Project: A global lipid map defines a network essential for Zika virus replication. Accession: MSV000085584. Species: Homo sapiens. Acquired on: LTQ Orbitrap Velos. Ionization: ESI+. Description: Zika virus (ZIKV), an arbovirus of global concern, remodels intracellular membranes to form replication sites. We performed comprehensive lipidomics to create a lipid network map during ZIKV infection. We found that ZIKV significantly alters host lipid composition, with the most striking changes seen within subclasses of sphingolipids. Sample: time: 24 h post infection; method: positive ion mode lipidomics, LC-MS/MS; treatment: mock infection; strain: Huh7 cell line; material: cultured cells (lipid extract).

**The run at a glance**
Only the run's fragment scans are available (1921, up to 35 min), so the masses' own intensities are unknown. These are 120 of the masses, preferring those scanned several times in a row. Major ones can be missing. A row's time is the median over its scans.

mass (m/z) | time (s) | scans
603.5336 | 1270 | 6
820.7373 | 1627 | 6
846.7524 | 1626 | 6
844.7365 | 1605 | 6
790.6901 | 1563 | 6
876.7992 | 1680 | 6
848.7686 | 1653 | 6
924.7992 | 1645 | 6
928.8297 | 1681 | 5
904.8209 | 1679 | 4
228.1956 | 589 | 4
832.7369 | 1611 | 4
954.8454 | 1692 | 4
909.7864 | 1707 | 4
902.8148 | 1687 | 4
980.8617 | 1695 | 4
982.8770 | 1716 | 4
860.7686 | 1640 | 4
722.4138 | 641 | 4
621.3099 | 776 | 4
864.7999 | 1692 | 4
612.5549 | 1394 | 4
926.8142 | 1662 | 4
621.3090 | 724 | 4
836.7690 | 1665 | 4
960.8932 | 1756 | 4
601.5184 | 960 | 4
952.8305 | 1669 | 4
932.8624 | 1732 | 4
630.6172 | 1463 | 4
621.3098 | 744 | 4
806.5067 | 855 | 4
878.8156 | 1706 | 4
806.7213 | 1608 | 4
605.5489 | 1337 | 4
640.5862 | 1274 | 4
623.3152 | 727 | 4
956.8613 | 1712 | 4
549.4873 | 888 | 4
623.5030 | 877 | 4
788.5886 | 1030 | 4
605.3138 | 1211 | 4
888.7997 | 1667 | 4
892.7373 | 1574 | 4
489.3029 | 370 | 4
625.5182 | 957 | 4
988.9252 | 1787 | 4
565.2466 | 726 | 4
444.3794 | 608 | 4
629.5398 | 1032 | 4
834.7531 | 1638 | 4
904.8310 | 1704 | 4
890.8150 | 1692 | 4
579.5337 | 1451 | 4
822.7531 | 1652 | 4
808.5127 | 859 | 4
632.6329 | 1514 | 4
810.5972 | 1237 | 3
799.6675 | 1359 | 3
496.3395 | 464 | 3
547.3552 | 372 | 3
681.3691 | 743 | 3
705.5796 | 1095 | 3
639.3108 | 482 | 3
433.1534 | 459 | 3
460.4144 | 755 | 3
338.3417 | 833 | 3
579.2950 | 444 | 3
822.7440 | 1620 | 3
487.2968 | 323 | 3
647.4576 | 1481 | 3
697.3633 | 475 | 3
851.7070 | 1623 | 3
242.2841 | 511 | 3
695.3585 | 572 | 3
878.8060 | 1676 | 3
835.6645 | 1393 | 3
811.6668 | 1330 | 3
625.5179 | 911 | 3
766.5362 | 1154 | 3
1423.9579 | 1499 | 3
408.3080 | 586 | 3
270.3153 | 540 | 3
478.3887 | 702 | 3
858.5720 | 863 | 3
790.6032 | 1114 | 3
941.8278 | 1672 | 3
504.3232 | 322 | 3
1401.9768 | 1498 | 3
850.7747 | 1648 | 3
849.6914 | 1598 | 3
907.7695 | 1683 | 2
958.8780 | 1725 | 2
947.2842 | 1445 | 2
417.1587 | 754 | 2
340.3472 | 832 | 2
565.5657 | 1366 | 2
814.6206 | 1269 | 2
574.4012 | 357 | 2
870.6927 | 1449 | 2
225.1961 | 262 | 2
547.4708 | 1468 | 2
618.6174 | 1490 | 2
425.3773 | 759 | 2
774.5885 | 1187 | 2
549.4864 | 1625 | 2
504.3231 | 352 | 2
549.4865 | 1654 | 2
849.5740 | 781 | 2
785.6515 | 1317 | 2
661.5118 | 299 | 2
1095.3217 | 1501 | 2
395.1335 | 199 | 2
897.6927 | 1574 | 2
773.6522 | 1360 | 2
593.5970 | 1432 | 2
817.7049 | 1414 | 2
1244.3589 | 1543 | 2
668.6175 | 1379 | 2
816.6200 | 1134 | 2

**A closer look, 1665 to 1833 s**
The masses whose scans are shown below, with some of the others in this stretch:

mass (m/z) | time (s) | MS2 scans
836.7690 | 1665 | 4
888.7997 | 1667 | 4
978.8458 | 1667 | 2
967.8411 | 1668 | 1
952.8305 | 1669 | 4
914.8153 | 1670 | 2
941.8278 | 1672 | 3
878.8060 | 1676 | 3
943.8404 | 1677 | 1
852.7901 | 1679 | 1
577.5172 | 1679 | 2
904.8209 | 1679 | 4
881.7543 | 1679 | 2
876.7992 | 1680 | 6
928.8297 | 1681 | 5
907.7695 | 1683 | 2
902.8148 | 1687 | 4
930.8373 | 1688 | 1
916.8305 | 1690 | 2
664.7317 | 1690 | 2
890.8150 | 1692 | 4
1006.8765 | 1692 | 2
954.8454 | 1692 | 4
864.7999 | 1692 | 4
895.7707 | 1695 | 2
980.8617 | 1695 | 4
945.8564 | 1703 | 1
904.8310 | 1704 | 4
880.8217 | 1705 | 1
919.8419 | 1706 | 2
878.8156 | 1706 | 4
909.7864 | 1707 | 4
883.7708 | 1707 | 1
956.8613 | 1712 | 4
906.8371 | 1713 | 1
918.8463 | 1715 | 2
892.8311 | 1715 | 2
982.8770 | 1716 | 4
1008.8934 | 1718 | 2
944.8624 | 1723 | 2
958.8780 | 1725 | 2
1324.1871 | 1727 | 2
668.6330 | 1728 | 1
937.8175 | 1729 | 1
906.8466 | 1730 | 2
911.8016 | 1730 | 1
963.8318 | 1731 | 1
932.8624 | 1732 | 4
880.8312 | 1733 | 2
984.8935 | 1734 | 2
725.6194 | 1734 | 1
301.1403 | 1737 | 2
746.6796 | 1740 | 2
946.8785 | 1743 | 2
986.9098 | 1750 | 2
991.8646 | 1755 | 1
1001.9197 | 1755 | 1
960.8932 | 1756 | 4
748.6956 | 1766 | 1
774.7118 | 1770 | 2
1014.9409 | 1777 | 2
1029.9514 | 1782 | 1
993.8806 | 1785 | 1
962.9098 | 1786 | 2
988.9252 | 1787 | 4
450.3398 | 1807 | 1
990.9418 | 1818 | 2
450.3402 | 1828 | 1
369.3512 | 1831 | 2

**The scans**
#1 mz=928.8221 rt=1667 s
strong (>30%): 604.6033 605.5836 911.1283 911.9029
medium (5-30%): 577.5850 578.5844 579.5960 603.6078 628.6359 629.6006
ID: Best ion formula, uncertain: C59H108NO6+. What was isolated is the M+2 isotope of that ion.

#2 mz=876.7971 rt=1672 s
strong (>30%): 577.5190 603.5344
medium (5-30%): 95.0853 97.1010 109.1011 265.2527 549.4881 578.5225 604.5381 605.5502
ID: [M+NH4]+ of TG 52:2, C55H102O6 (rule-based lipid annotation).
Assigned peaks: 95.0853 = C7H11+; 97.1010 = C7H13+; 109.1011 = C8H13+; 265.2527 = C18H33O+; 549.4881 = C35H65O4+; 577.5190 = C37H69O4+; 603.5344 = C39H71O4+; 605.5502 = C39H73O4+

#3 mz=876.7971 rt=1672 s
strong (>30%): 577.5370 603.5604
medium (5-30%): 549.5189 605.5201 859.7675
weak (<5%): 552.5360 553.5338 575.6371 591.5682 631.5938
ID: The ion is C55H106NO6+. This scan alone may not settle the call.

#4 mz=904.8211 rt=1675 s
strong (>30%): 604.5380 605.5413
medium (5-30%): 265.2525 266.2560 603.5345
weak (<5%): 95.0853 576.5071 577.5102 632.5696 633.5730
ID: The ion is C57H108NO6+. What was isolated is the M+2 isotope of that ion.

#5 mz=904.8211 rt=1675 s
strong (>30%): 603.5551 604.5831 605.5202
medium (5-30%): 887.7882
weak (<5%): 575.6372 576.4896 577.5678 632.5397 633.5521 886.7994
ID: Best ion formula, uncertain: C57H108NO6+. What was isolated is the M+2 isotope of that ion.

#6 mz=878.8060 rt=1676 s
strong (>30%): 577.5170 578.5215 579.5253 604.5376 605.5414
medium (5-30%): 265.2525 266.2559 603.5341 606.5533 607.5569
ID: The ion is C55H106NO6+. What was isolated is the M+2 isotope of that ion.

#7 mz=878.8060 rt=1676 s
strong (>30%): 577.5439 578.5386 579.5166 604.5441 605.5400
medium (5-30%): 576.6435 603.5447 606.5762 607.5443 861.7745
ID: The ion is C55H106NO6+. What was isolated is the M+2 isotope of that ion.

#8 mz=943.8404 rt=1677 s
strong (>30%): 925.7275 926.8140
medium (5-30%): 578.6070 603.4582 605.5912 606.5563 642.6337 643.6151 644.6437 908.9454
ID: Best ion formula, uncertain: C59H111N2O6+. This ion alone may not settle the call.
Assigned peaks: 605.5912 = C43H75N+•; 643.6151 = C42H79N2O2+; 926.8140 = C59H108NO6+

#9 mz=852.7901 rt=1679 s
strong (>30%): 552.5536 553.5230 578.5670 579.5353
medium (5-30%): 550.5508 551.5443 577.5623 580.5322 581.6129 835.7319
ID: Best ion formula, uncertain: C53H104NO6+. What was isolated is the M+2 isotope of that ion.

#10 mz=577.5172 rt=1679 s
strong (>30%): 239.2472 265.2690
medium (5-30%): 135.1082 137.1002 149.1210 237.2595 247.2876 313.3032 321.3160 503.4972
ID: The ion is C37H69O4+. This scan alone may not settle the call.

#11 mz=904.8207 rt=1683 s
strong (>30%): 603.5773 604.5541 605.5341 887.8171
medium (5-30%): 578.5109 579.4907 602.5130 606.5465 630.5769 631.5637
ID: The ion is C57H108NO6+. What was isolated is the M+2 isotope of that ion.

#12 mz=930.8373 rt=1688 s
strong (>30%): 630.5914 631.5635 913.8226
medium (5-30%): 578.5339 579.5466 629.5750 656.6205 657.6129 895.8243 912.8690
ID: Best ion formula, uncertain: C59H110NO6+. What was isolated is the M+2 isotope of that ion.

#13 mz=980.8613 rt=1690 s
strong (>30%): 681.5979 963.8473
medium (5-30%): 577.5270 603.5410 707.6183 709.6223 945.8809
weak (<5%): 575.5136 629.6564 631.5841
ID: Best ion formula, uncertain: C63H114NO6+.

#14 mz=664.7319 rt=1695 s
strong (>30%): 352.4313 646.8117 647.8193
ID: Likely inorganic or metal-containing ion.

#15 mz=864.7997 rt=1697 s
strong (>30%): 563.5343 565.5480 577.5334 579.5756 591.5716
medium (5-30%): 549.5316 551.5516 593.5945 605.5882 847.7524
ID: The ion is C54H106NO6+. This scan alone may not settle the call.

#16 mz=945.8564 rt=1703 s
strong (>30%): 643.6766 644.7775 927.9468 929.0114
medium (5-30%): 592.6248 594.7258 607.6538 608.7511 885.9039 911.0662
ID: Best ion formula, uncertain: C59H113N2O6+. This ion alone may not settle the call.

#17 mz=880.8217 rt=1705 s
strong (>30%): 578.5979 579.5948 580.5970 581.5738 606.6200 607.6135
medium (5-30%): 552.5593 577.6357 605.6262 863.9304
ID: Best ion formula, uncertain: C55H108NO6+. What was isolated is the M+2 isotope of that ion.

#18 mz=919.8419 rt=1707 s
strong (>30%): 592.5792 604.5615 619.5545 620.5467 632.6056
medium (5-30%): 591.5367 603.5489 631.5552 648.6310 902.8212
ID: Best ion formula, uncertain: C57H111N2O6+. This ion alone may not settle the call.
Assigned peaks: 619.5545 = C39H73NO4+•; 620.5467 = C38H72N2O4+•; 631.5552 = C40H73NO4+•

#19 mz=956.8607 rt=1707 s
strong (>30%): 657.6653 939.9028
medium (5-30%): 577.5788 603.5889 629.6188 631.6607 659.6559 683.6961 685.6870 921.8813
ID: Best ion formula, uncertain: C61H114NO6+. This scan alone may not settle the call.

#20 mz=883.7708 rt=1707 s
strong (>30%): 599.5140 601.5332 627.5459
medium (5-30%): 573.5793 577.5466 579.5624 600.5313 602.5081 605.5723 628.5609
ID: Best ion formula, uncertain: C55H104NaO6+. This scan alone may not settle the call.

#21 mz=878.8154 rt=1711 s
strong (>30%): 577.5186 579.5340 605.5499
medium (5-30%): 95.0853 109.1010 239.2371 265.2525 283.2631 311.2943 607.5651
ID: Level 3: TG 52:1 | C55H104O6 | [M+NH4]+. Only the total of carbons and double bonds is known.
Assigned peaks: 95.0853 = C7H11+; 109.1010 = C8H13+; 239.2371 = C16H31O+; 265.2525 = C18H33O+; 283.2631 = C18H35O2+; 311.2943 = C20H39O2+; 577.5186 = C37H69O4+; 579.5340 = C37H71O4+; 605.5499 = C39H73O4+; 607.5651 = C39H75O4+

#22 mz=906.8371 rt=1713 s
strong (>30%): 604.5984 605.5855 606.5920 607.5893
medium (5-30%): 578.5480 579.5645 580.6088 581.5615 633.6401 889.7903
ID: Best ion formula, uncertain: C57H110NO6+. What was isolated is the M+2 isotope of that ion.

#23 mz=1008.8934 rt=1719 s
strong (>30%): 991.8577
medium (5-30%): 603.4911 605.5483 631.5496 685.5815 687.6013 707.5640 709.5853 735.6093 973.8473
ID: The ion is C65H118NO6+.

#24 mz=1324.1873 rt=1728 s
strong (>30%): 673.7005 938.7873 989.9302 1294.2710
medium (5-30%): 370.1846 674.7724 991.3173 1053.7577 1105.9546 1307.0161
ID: Best ion formula, uncertain: C90H156NaO4+. This ion alone may not settle the call.

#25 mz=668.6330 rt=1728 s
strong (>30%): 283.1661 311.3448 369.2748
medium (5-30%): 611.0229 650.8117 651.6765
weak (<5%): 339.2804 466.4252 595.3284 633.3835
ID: The ion is C45H82NO2+. This scan alone may not settle the call. Some main peaks are unassigned, so the spectrum may be mixed.

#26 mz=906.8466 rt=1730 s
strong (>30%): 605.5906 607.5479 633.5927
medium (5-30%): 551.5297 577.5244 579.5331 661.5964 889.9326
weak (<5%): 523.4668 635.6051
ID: Best ion formula, uncertain: C57H112NO6+.

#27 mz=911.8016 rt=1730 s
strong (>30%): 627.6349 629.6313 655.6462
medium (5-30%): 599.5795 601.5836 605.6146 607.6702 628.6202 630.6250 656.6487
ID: The ion is C57H108NaO6+. This scan alone may not settle the call.

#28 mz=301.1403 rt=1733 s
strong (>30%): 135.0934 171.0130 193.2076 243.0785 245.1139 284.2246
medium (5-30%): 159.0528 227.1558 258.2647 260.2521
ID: Best ion formula, uncertain: C16H22NaO4+.

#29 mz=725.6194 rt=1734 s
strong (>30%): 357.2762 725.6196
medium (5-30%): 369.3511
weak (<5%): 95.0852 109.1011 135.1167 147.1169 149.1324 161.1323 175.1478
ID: Tentatively the lipid CE 22:3 (C49H82O2, [M+Na]+).
Assigned peaks: 147.1169 = C11H15+; 161.1323 = C12H17+; 357.2762 = C22H38NaO2+; 369.3511 = C27H45+; 725.6196 = precursor

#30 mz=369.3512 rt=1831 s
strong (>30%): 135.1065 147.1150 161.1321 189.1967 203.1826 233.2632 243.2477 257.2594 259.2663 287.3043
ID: The ion is C27H45+. This scan alone may not settle the call. Some main peaks are unassigned, so the spectrum may be mixed.

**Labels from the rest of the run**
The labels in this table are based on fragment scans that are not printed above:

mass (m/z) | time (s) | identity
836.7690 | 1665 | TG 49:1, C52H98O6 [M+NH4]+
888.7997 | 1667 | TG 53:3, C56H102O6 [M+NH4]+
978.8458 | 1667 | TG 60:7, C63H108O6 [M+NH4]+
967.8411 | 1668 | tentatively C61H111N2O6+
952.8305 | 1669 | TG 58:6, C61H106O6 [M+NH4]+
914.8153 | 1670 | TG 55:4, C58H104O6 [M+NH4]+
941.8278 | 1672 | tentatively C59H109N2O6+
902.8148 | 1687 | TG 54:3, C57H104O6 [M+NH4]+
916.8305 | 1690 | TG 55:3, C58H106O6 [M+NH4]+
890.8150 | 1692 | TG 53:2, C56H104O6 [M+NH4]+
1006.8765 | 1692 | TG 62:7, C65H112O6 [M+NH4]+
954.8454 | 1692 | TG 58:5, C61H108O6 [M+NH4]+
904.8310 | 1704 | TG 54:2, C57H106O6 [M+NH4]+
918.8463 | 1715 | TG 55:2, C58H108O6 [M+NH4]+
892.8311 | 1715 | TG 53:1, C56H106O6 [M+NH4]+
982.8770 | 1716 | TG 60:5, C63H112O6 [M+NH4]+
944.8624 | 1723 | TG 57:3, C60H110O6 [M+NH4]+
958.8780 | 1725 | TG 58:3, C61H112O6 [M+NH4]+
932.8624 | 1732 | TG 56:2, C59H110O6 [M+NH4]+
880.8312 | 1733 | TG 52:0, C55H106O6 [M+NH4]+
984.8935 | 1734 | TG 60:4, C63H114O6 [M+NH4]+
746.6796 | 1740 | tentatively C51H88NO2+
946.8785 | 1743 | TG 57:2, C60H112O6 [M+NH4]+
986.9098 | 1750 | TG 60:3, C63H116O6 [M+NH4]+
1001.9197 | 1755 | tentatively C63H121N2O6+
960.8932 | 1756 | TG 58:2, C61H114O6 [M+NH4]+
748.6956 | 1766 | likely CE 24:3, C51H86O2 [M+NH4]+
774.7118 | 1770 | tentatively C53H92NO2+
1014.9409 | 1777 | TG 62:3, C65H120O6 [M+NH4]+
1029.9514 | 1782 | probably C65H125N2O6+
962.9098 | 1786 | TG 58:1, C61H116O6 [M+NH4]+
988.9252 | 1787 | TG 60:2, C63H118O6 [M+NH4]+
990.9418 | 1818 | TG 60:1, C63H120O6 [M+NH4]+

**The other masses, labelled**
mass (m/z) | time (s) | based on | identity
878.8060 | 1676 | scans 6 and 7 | perhaps an isotope peak of C55H106NO6+
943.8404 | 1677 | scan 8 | tentatively C59H111N2O6+
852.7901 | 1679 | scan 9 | perhaps an isotope peak of C53H104NO6+
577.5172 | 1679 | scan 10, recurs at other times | probably C37H69O4+ (perhaps background, or a peak's tail)
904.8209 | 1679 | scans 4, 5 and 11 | perhaps an isotope peak of C57H108NO6+
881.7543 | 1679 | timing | probably [M+Na]+ of the molecule that gives 876.7992 (TG 52:2)
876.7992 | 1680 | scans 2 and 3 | TG 52:2, C55H102O6 [M+NH4]+
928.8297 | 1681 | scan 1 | perhaps an isotope peak of C59H108NO6+
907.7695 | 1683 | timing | probably [M+Na]+ of the molecule that gives 902.8148 (TG 54:3)
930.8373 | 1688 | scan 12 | perhaps an isotope peak of C59H110NO6+
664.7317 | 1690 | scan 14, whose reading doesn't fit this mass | not assigned
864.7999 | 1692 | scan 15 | probably C54H106NO6+
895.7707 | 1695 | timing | probably [M+Na]+ of the molecule that gives 890.8150 (TG 53:2)
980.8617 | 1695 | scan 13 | tentatively C63H114NO6+
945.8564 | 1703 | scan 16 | tentatively C59H113N2O6+
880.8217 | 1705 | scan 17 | perhaps an isotope peak of C55H108NO6+
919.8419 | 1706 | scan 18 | tentatively C57H111N2O6+
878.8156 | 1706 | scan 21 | TG 52:1, C55H104O6 [M+NH4]+
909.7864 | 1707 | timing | probably [M+Na]+ of the molecule that gives 904.8310 (TG 54:2)
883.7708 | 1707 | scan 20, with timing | probably [M+Na]+ of the molecule that gives 878.8156 (TG 52:1)
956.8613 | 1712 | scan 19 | tentatively C61H114NO6+
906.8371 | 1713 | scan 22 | perhaps an isotope peak of C57H110NO6+
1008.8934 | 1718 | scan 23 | probably C65H118NO6+
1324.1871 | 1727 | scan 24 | tentatively C90H156NaO4+
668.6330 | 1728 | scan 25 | probably C45H82NO2+ (the spectrum may be mixed)
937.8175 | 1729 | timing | probably [M+Na]+ of the molecule that gives 932.8624 (TG 56:2)
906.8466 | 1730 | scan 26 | tentatively C57H112NO6+
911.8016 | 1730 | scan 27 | probably C57H108NaO6+
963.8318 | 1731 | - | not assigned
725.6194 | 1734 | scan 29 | tentatively CE 22:3, C49H82O2 [M+Na]+
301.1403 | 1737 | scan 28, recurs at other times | tentatively C16H22NaO4+ (perhaps background, or a peak's tail)
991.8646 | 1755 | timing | probably [M+Na]+ of the molecule that gives 986.9098 (TG 60:3)
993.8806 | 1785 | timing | probably [M+Na]+ of the molecule that gives 988.9252 (TG 60:2)
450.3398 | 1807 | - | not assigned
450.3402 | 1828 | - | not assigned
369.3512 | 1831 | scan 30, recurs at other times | probably C27H45+ (the spectrum may be mixed) (perhaps background, or a peak's tail)

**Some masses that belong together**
- At 1680 s, 2 masses probably come from one molecule, TG 52:2 (C55H102O6): 876.7992 [M+NH4]+ and 881.7543 [M+Na]+.
- At 1687 s, 2 masses probably come from one molecule, TG 54:3 (C57H104O6): 902.8148 [M+NH4]+ and 907.7695 [M+Na]+.
- At 1692 s, 2 masses probably come from one molecule, TG 53:2 (C56H104O6): 890.8150 [M+NH4]+ and 895.7707 [M+Na]+.
- At 1704 s, 2 masses probably come from one molecule, TG 54:2 (C57H106O6): 904.8310 [M+NH4]+ and 909.7864 [M+Na]+.
- At 1706 s, 2 masses probably come from one molecule, TG 52:1 (C55H104O6): 878.8156 [M+NH4]+ and 883.7708 [M+Na]+.
- At 1732 s, 2 masses probably come from one molecule, TG 56:2 (C59H110O6): 932.8624 [M+NH4]+ and 937.8175 [M+Na]+.
- At 1750 s, 2 masses probably come from one molecule, TG 60:3 (C63H116O6): 986.9098 [M+NH4]+ and 991.8646 [M+Na]+.
- At 1787 s, 2 masses probably come from one molecule, TG 60:2 (C63H118O6): 988.9252 [M+NH4]+ and 993.8806 [M+Na]+.